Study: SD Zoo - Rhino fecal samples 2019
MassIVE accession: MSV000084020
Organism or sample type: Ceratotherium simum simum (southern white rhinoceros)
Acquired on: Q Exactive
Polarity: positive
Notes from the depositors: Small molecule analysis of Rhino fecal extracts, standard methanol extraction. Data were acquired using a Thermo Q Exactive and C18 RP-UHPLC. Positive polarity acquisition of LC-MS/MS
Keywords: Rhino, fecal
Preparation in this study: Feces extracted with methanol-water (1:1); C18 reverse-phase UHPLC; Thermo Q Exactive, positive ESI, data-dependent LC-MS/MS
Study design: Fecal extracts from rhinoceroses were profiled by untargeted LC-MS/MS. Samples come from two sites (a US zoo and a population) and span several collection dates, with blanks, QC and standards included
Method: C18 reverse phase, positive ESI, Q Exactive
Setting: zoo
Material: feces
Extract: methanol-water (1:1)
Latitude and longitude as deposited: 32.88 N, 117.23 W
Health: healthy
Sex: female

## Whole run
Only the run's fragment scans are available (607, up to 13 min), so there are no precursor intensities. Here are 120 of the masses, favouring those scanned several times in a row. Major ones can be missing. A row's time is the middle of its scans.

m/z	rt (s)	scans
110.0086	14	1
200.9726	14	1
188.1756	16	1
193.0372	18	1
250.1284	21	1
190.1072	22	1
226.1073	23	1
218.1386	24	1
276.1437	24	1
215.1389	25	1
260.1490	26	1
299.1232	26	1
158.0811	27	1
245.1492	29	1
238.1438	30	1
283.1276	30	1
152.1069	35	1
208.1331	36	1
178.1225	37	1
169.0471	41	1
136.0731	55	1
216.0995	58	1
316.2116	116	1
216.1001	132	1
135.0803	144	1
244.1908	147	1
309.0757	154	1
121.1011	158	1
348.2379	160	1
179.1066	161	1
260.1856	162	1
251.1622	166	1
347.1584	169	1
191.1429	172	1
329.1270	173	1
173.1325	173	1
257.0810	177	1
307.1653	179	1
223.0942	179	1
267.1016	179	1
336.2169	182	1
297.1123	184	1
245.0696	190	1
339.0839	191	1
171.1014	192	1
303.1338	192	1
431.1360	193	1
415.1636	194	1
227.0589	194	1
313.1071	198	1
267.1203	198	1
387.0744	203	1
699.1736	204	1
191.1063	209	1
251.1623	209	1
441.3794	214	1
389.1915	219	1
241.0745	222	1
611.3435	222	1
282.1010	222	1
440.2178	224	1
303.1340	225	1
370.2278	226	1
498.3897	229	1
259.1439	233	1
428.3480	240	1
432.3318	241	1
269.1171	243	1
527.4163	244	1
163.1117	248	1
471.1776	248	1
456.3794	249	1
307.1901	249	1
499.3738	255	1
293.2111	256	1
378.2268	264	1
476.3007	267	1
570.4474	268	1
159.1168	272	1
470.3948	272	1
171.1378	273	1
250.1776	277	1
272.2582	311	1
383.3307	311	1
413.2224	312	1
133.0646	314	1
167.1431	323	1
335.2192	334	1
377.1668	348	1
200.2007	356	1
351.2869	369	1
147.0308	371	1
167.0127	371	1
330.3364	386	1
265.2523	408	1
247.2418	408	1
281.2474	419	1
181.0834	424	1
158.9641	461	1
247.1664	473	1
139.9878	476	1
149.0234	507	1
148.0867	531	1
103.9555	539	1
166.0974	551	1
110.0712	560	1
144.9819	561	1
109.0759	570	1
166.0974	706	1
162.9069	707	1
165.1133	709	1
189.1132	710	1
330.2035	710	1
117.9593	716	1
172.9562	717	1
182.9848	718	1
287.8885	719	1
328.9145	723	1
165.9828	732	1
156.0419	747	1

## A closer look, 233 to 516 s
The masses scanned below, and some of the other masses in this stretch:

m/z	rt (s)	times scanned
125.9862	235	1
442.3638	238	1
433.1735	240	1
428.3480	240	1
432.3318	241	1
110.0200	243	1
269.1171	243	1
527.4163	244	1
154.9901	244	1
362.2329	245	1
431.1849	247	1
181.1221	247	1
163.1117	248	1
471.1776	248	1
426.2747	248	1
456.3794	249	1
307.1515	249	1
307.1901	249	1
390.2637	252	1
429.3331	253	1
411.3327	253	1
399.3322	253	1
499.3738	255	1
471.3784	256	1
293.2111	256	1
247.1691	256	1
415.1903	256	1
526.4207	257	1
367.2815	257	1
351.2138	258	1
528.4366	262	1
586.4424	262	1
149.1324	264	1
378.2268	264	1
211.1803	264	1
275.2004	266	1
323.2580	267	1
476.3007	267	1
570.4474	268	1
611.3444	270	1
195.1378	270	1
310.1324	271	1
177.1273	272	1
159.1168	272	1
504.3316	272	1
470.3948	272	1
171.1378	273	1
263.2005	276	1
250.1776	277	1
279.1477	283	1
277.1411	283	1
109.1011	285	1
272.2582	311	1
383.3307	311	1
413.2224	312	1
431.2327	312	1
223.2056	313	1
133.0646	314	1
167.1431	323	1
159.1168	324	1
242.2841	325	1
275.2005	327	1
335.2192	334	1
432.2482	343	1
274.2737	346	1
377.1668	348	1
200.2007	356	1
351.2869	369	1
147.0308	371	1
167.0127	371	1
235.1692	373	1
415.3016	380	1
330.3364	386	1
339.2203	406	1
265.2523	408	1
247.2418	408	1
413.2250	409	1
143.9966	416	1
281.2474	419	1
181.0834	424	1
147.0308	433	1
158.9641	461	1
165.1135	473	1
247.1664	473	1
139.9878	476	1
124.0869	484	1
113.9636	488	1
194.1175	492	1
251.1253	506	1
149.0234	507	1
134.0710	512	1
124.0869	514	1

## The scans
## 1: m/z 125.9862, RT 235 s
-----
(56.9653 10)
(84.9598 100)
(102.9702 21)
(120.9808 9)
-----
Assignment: Probably not a sample metabolite as such: calcium adduct ion, CaC3H4NO2+.

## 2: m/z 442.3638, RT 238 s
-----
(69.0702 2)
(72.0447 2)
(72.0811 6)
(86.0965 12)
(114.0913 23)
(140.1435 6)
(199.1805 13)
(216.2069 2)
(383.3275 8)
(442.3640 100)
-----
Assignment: Ion C24H48N3O4+, likely [M+H]+ of C24H47N3O4; structure open. A better scan would help confirm this.
Fragment ions: 69.0702 C5H9+ | 72.0447 C3H6NO+ | 72.0811 C4H10N+ | 86.0965 C5H12N+ | 114.0913 C6H12NO+ | 140.1435 C9H18N+ | 199.1805 C11H23N2O+ | 216.2069 C11H26N3O+ | 383.3275 C22H43N2O3+ (loss of C2H5NO) | 442.3640 C24H48N3O4+ precursor
Candidates for C24H47N3O4 [M+H]+, with the chance of each: CC(=O)NCCCCNCCCCNC(=O)CCCCCCCCCCCCC(=O)O (in silico) (0.13) | other (0.87)

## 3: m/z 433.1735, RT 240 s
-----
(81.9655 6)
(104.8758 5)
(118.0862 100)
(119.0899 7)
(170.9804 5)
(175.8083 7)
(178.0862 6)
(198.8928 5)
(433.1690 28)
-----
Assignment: Tentatively COc1cc(C=CC(=O)NCCCCNC(=O)C=Cc2ccc(O)cc2)ccc1O (C23H26N2O5, [M+Na]+). This ion alone may not settle the call.
Fragment ions: 118.0862 C5H12NO2+ | 178.0862 C10H12NO2+ | 433.1690 C23H26N2NaO5+ precursor

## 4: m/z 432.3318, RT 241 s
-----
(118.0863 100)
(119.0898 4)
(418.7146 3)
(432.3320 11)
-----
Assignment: Tentative composition C23H46NO6+. This ion alone may not settle the call.
Fragment ions: 118.0863 C5H12NO2+ | 432.3320 C23H46NO6+ precursor

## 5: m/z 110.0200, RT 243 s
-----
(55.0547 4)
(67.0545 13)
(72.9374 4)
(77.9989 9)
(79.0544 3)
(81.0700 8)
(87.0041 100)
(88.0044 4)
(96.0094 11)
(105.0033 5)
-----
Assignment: No confident formula. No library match.

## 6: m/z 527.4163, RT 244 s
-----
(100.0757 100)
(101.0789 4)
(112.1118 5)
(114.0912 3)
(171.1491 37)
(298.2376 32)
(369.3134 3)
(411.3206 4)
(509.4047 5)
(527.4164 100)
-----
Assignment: By mass alone: 171.1491 C9H19N2O+, 100.0757 C5H10NO+. Tentative formulas, best first: C28H55N4O5+, score 0.41. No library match.

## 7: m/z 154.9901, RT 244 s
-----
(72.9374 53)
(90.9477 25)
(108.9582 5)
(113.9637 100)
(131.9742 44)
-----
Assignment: Reads as inorganic or metal-containing ion.

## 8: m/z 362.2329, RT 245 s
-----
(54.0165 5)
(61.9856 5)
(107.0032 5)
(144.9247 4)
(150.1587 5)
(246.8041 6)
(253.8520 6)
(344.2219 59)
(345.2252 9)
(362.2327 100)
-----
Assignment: Ion formula C21H32NO4+; adduct and structure open. A better scan would help confirm this.
Fragment ions: 344.2219 C21H30NO3+ (loss of H2O) | 362.2327 C21H32NO4+ precursor
Candidates for C21H31NO4 [M+H]+, with the chance of each: CN1C(=O)C=CC2(C)C3CCC4(C)C(O)C(CC(=O)O)CC4C3CCC12 (0.12) | CN1CC2(C)CCC(O)C34C1C(CC23)C12CC(O)C(CC14)C1(CO1)C2O (0.07) | other (0.81)

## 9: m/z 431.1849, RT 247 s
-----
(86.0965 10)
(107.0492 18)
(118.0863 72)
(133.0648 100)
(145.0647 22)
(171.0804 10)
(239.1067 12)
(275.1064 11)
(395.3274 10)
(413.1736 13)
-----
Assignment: Ion formula C27H27O5+; adduct and structure open. A better scan would help confirm this.
Fragment ions: 107.0492 C7H7O+ | 133.0648 C9H9O+ | 145.0647 C10H9O+ | 171.0804 C12H11O+ | 239.1067 C16H15O2+ | 275.1064 C19H15O2+ | 413.1736 C27H25O4+ (loss of H2O)

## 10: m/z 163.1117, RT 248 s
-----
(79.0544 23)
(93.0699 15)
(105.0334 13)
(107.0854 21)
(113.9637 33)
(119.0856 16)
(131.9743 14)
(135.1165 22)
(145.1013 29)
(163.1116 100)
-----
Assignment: Ion formula C11H15O+; adduct and structure open.
Fragment ions: 79.0544 C6H7+ (loss of C5H8O) | 93.0699 C7H9+ (loss of C4H6O) | 105.0334 C7H5O+ (loss of C4H10) | 107.0854 C8H11+ (loss of C3H4O) | 119.0856 C9H11+ (loss of C2H4O) | 135.1165 C10H15+ (loss of CO) | 145.1013 C11H13+ (loss of H2O) | 163.1116 C11H15O+ precursor

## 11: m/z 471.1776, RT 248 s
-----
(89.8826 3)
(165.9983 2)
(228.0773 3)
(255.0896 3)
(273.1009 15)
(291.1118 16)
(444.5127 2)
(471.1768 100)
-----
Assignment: Ion formula C27H28NaO6+; adduct and structure open. This ion alone may not settle the call.

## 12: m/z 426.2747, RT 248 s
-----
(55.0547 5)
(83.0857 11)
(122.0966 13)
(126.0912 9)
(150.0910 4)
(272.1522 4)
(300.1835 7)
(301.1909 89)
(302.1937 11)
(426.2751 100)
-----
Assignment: Tentative composition C25H36N3O3+.
Fragment ions: 55.0547 C4H7+ | 83.0857 C6H11+ | 122.0966 C8H12N+ | 126.0912 C7H12NO+ | 150.0910 C9H12NO+ | 301.1909 C18H25N2O2+ | 426.2751 C25H36N3O3+ precursor

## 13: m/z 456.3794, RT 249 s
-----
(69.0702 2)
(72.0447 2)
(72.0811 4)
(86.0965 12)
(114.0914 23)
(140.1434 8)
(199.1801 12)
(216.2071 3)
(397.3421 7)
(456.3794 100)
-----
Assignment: Ion C25H50N3O4+, likely [M+H]+ of C25H49N3O4; structure open.
Fragment ions: 69.0702 C5H9+ | 72.0447 C3H6NO+ | 72.0811 C4H10N+ | 86.0965 C5H12N+ | 114.0914 C6H12NO+ | 140.1434 C9H18N+ | 199.1801 C11H23N2O+ | 216.2071 C11H26N3O+ | 397.3421 C23H45N2O3+ (loss of C2H5NO) | 456.3794 C25H50N3O4+ precursor
Candidates for C25H49N3O4 [M+H]+, with the chance of each: CC(=O)NCCCCNCCCCCNC(=O)CCCCCCCCCCCCC(=O)O (in silico) (0.21) | other (0.79)

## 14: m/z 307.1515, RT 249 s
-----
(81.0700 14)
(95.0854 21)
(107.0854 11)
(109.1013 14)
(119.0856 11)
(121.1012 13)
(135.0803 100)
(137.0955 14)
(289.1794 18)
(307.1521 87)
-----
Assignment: Ion C15H24NaO5+, likely [M+Na]+ of C15H24O5; structure open.
Fragment ions: 81.0700 C6H9+ | 95.0854 C7H11+ | 107.0854 C8H11+ | 109.1013 C8H13+ | 119.0856 C9H11+ | 121.1012 C9H13+ | 135.0803 C9H11O+ | 137.0955 C9H13O+ | 307.1521 C15H24NaO5+ precursor

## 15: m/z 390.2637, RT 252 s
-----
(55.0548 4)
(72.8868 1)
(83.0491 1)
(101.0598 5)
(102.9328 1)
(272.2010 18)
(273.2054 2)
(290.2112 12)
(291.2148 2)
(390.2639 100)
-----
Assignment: Ion formula C23H36NO4+; adduct and structure open. A better scan would help confirm this.
Fragment ions: 55.0548 C4H7+ | 83.0491 C5H7O+ | 101.0598 C5H9O2+ | 272.2010 C18H26NO+ | 290.2112 C18H28NO2+ | 390.2639 C23H36NO4+ precursor

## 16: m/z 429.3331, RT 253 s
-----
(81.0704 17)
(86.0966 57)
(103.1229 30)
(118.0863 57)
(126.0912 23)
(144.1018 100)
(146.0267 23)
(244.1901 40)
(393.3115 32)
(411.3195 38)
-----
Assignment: Tentative composition C23H45N2O5+.
Fragment ions: 81.0704 C6H9+ | 86.0966 C5H12N+ | 103.1229 C5H15N2+ | 118.0863 C5H12NO2+ | 126.0912 C7H12NO+ | 144.1018 C7H14NO2+ | 244.1901 C13H26NO3+ | 393.3115 C23H41N2O3+ (loss of 2 H2O)
Candidates for C23H44N2O5 [M+H]+, with the chance of each: NCCCCCNC(=O)CCCCCCCC(O)C(O)CC=CCCCCC(=O)O (in silico) (0.07) | CCNCC(O)(CCCCCCCC(CC=O)CC1CCC(O)C(C)N1)CC(=O)O (0.04) | other (0.89)

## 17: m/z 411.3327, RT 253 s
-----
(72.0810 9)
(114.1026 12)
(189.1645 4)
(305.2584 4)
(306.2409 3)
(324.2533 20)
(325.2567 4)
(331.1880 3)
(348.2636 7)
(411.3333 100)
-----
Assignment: Ion C22H43N4O3+, likely [M+H]+ of C22H42N4O3; structure open.
Fragment ions: 72.0810 C4H10N+ | 114.1026 C5H12N3+ | 189.1645 C14H21+ | 305.2584 C19H33N2O+ | 306.2409 C17H30N4O+• | 324.2533 C19H34NO3+ (loss of C3H9N3) | 348.2636 C20H34N3O2+ | 411.3333 C22H43N4O3+ precursor

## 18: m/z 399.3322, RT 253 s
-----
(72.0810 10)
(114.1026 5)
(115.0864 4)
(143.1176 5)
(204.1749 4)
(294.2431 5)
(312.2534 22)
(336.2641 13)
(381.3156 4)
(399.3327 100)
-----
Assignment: Ion C21H43N4O3+, likely [M+H]+ of C21H42N4O3; structure open.
Fragment ions: 72.0810 C4H10N+ | 114.1026 C5H12N3+ | 115.0864 C5H11N2O+ | 143.1176 C7H15N2O+ | 204.1749 C14H22N+ | 294.2431 C18H32NO2+ | 312.2534 C18H34NO3+ (loss of C3H9N3) | 336.2641 C19H34N3O2+ | 399.3327 C21H43N4O3+ precursor

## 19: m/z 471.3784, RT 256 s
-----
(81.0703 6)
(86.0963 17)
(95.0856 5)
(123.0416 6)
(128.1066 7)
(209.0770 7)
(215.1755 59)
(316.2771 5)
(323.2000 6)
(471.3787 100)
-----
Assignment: Tentative formulas, best first: C26H51N2O5+, score 0.57. If C26H51N2O5+: peaks explained: 215.1755 C11H23N2O2+, 128.1066 C7H14NO+, 95.0856 C7H11+, 86.0963 C5H12N+, 81.0703 C6H9+. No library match.

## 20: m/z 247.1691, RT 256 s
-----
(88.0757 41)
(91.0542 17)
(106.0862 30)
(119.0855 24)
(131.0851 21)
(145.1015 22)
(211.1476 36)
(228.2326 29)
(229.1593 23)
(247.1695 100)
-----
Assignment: Losses from the precursor: H2O to 229.1593, 2 H2O to 211.1476. By mass alone: 145.1015 C11H13+, 131.0851 C10H11+, 119.0855 C9H11+, 91.0542 C7H7+. Possible markers: 91.0542 (benzyl or tropylium). No confident formula. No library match.

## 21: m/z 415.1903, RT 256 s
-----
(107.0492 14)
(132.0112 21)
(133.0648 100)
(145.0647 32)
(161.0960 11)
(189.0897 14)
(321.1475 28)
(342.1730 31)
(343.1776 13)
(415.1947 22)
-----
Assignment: Ion formula C27H27O4+; adduct and structure open. This ion alone may not settle the call.
Fragment ions: 107.0492 C7H7O+ | 133.0648 C9H9O+ | 145.0647 C10H9O+ | 161.0960 C11H13O+ | 415.1947 C27H27O4+ precursor

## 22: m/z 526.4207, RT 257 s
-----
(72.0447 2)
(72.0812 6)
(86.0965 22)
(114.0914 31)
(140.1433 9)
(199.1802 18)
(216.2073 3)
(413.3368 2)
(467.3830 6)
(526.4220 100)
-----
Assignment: By mass alone: 140.1433 C9H18N+, 114.0914 C6H12NO+, 86.0965 C5H12N+, 72.0812 C4H10N+, 72.0447 C3H6NO+. Possible markers: 86.0965 (leucine or isoleucine immonium). Tentative formulas, best first: C29H56N3O5+, score 0.15. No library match.

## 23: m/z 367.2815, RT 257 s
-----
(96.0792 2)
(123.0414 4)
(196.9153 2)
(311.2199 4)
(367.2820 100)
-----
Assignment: Tentative composition C20H40NaO4+.
Fragment ions: 123.0414 C5H8NaO2+ | 311.2199 C16H32NaO4+ (loss of C4H8) | 367.2820 C20H40NaO4+ precursor

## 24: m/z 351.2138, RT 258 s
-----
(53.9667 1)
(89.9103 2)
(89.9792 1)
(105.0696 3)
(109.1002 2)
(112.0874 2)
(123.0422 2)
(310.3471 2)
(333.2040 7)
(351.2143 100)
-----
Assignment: Tentative composition C18H32NaO5+. A better scan would help confirm this.
Fragment ions: 105.0696 C8H9+ | 109.1002 C8H13+ | 123.0422 C5H8NaO2+ | 333.2040 C18H30NaO4+ (loss of H2O) | 351.2143 C18H32NaO5+ precursor

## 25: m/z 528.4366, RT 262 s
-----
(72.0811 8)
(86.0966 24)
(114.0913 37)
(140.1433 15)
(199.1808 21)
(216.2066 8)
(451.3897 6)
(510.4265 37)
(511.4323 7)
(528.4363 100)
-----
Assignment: Ion C29H58N3O5+, likely [M+H]+ of C29H57N3O5; structure open.
Fragment ions: 72.0811 C4H10N+ | 86.0966 C5H12N+ | 114.0913 C6H12NO+ | 140.1433 C9H18N+ | 199.1808 C11H23N2O+ | 216.2066 C11H26N3O+ | 451.3897 C27H51N2O3+ (loss of C2H7NO2) | 510.4265 C29H56N3O4+ (loss of H2O) | 528.4363 C29H58N3O5+ precursor

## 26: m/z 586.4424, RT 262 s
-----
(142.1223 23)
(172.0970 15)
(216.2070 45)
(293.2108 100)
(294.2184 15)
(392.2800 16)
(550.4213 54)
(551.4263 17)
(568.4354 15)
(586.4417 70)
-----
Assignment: Tentative composition C31H60N3O7+.
Fragment ions: 142.1223 C8H16NO+ | 172.0970 C8H14NO3+ | 216.2070 C11H26N3O+ | 293.2108 C18H29O3+ | 294.2184 C16H28N3O2+ | 550.4213 C31H56N3O5+ (loss of 2 H2O) | 586.4417 C31H60N3O7+ precursor

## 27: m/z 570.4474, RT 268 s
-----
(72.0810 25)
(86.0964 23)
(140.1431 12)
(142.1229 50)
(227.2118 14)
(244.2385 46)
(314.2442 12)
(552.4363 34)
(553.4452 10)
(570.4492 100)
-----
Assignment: Ion C31H60N3O6+, likely [M+H]+ of C31H59N3O6; structure open. Class: Fatty Acyls.
Fragment ions: 72.0810 C4H10N+ | 86.0964 C5H12N+ | 140.1431 C9H18N+ | 142.1229 C8H16NO+ | 227.2118 C13H27N2O+ | 244.2385 C13H30N3O+ | 314.2442 C16H32N3O3+ | 552.4363 C31H58N3O5+ (loss of H2O) | 553.4452 C31H59N3O5+• | 570.4492 C31H60N3O6+ precursor

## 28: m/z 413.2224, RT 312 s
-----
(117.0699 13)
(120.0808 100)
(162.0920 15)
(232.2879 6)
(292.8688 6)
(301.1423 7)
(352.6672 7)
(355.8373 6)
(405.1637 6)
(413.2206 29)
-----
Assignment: Ion formula C27H29N2O2+; adduct and structure open. This ion alone may not settle the call.
Fragment ions: 117.0699 C9H9+ | 120.0808 C8H10N+ | 162.0920 C10H12NO+ | 413.2206 C27H29N2O2+ precursor

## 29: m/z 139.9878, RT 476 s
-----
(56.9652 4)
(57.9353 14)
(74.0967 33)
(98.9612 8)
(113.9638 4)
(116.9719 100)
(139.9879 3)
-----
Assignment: Reads as inorganic or metal-containing ion.

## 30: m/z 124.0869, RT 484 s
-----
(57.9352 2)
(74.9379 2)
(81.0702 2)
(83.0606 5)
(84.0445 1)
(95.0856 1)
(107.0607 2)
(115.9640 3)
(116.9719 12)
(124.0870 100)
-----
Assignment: Ion formula C6H10N3+; adduct and structure open.

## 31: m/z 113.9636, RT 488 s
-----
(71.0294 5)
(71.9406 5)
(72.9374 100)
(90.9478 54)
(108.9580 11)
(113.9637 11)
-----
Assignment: Probably not a sample metabolite as such: iron adduct ion, FeC2H4NO+.

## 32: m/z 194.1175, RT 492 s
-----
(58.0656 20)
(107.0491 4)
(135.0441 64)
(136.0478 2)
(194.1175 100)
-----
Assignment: Tentatively (4-carboxyphenyl)methyl-trimethylazanium, C[N+](C)(C)Cc1ccc(C(=O)O)cc1 (C11H16NO2, [M]+).
Fragment ions: 58.0656 C3H8N+ | 107.0491 C7H7O+ (loss of C4H9NO) | 135.0441 C8H7O2+ (loss of C3H9N) | 194.1175 C11H16NO2+ precursor
Candidates for C11H16NO2 [M]+, with the chance of each: (4-carboxyphenyl)methyl-trimethylazanium, C[N+](C)(C)Cc1ccc(C(=O)O)cc1 (0.57) | (3-carboxyphenyl)methyl-trimethylazanium, C[N+](C)(C)Cc1cccc(C(=O)O)c1 (0.06) | other (0.37)

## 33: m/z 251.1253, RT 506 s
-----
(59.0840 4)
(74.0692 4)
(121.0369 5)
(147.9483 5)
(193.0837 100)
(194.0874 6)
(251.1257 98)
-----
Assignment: Tentative composition C12H20NaO4+.
Fragment ions: 193.0837 C9H14NaO3+ (loss of C3H6O) | 251.1257 C12H20NaO4+ precursor

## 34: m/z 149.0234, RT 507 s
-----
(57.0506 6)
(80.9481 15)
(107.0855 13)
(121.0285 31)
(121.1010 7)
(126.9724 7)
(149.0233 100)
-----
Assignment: Ion formula C8H5O3+; adduct and structure open. A better scan would help confirm this.

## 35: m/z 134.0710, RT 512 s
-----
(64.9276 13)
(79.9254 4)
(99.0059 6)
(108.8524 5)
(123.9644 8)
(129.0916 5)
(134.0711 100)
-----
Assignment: Ion formula C7H8N3+; adduct and structure open. A better scan would help confirm this.

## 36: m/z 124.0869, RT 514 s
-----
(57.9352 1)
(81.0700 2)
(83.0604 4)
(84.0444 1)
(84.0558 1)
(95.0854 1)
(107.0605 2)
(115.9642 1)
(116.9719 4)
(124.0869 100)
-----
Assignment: Ion formula C6H10N3+; adduct and structure open.

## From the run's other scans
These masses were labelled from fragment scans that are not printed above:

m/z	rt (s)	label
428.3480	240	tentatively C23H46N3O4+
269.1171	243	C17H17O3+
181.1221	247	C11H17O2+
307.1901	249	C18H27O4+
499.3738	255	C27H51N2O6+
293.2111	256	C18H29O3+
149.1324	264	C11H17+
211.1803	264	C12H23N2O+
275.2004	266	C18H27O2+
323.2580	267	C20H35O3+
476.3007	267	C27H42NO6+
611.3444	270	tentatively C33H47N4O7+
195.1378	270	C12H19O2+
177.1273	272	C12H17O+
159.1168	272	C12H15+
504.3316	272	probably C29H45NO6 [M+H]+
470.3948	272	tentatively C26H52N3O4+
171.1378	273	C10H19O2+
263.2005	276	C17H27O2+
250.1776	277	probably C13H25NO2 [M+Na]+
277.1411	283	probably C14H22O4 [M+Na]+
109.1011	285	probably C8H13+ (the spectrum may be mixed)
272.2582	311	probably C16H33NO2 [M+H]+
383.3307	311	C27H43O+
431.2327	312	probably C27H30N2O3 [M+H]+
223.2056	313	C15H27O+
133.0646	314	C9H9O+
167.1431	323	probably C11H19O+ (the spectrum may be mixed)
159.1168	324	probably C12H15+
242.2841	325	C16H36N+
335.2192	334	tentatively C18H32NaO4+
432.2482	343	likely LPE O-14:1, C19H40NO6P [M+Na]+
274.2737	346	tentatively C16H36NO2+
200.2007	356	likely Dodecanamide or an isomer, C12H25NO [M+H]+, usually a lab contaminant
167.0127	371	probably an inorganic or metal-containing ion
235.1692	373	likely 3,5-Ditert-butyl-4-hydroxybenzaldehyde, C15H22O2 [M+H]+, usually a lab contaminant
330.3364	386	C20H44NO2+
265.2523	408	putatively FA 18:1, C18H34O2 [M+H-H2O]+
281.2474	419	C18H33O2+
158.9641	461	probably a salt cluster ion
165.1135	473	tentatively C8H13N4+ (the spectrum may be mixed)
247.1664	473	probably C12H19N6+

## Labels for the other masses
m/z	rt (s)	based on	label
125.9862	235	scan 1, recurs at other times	probably a calcium adduct ion (perhaps background, or a peak's tail)
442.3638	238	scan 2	probably C24H47N3O4 [M+H]+
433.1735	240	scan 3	tentatively COc1cc(C=CC(=O)NCCCCNC(=O)C=Cc2ccc(O)cc2)ccc1O, C23H26N2O5 [M+Na]+
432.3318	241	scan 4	tentatively C23H46NO6+
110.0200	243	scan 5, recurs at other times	unassigned (perhaps background, or a peak's tail)
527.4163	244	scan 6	unassigned
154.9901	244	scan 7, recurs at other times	probably an inorganic or metal-containing ion (perhaps background, or a peak's tail)
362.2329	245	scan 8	probably C21H32NO4+
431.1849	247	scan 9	probably C27H27O5+
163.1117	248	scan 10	C11H15O+
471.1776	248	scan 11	probably C27H28NaO6+
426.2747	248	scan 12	tentatively C25H36N3O3+
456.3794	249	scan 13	probably C25H49N3O4 [M+H]+
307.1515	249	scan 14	probably C15H24O5 [M+Na]+
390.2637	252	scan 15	probably C23H36NO4+
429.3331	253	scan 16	tentatively C23H45N2O5+
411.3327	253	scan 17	probably C22H42N4O3 [M+H]+
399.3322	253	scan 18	probably C21H42N4O3 [M+H]+
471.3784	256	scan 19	unassigned
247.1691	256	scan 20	unassigned
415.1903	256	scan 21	probably C27H27O4+
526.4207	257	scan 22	unassigned
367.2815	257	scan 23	tentatively C20H40NaO4+
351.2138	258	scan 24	tentatively C18H32NaO5+
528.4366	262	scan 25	probably C29H57N3O5 [M+H]+
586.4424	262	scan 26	tentatively C31H60N3O7+
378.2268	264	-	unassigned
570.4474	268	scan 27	probably C31H59N3O6 [M+H]+
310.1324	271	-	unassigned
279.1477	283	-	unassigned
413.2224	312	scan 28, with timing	probably [M+H-H2O]+ of the molecule that gives 431.2327 (C27H30N2O3)
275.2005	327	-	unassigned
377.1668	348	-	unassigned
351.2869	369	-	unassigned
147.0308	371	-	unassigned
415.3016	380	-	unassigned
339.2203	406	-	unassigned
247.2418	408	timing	probably [M+H-2H2O]+ of the molecule that gives 265.2523 (putatively FA 18:1)
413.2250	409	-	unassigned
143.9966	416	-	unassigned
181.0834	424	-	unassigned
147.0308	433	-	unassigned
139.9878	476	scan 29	probably an inorganic or metal-containing ion
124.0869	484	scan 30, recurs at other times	probably C6H10N3+ (perhaps background, or a peak's tail)
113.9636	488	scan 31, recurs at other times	probably an iron adduct ion (perhaps background, or a peak's tail)
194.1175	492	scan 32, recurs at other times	tentatively (4-carboxyphenyl)methyl-trimethylazanium, C11H16NO2 [M]+, usually a lab contaminant (perhaps background, or a peak's tail)
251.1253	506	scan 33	tentatively C12H20NaO4+
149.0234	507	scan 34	probably C8H5O3+
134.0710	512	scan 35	probably C7H8N3+
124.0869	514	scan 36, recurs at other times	probably C6H10N3+ (perhaps background, or a peak's tail)

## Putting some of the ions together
- At 312 s, 2 masses probably come from one molecule, C27H30N2O3: 431.2327 [M+H]+ and 413.2224 [M+H-H2O]+.
- At 408 s, 2 masses probably come from one molecule, putatively FA 18:1 (C18H34O2): 265.2523 [M+H-H2O]+ and 247.2418 [M+H-2H2O]+.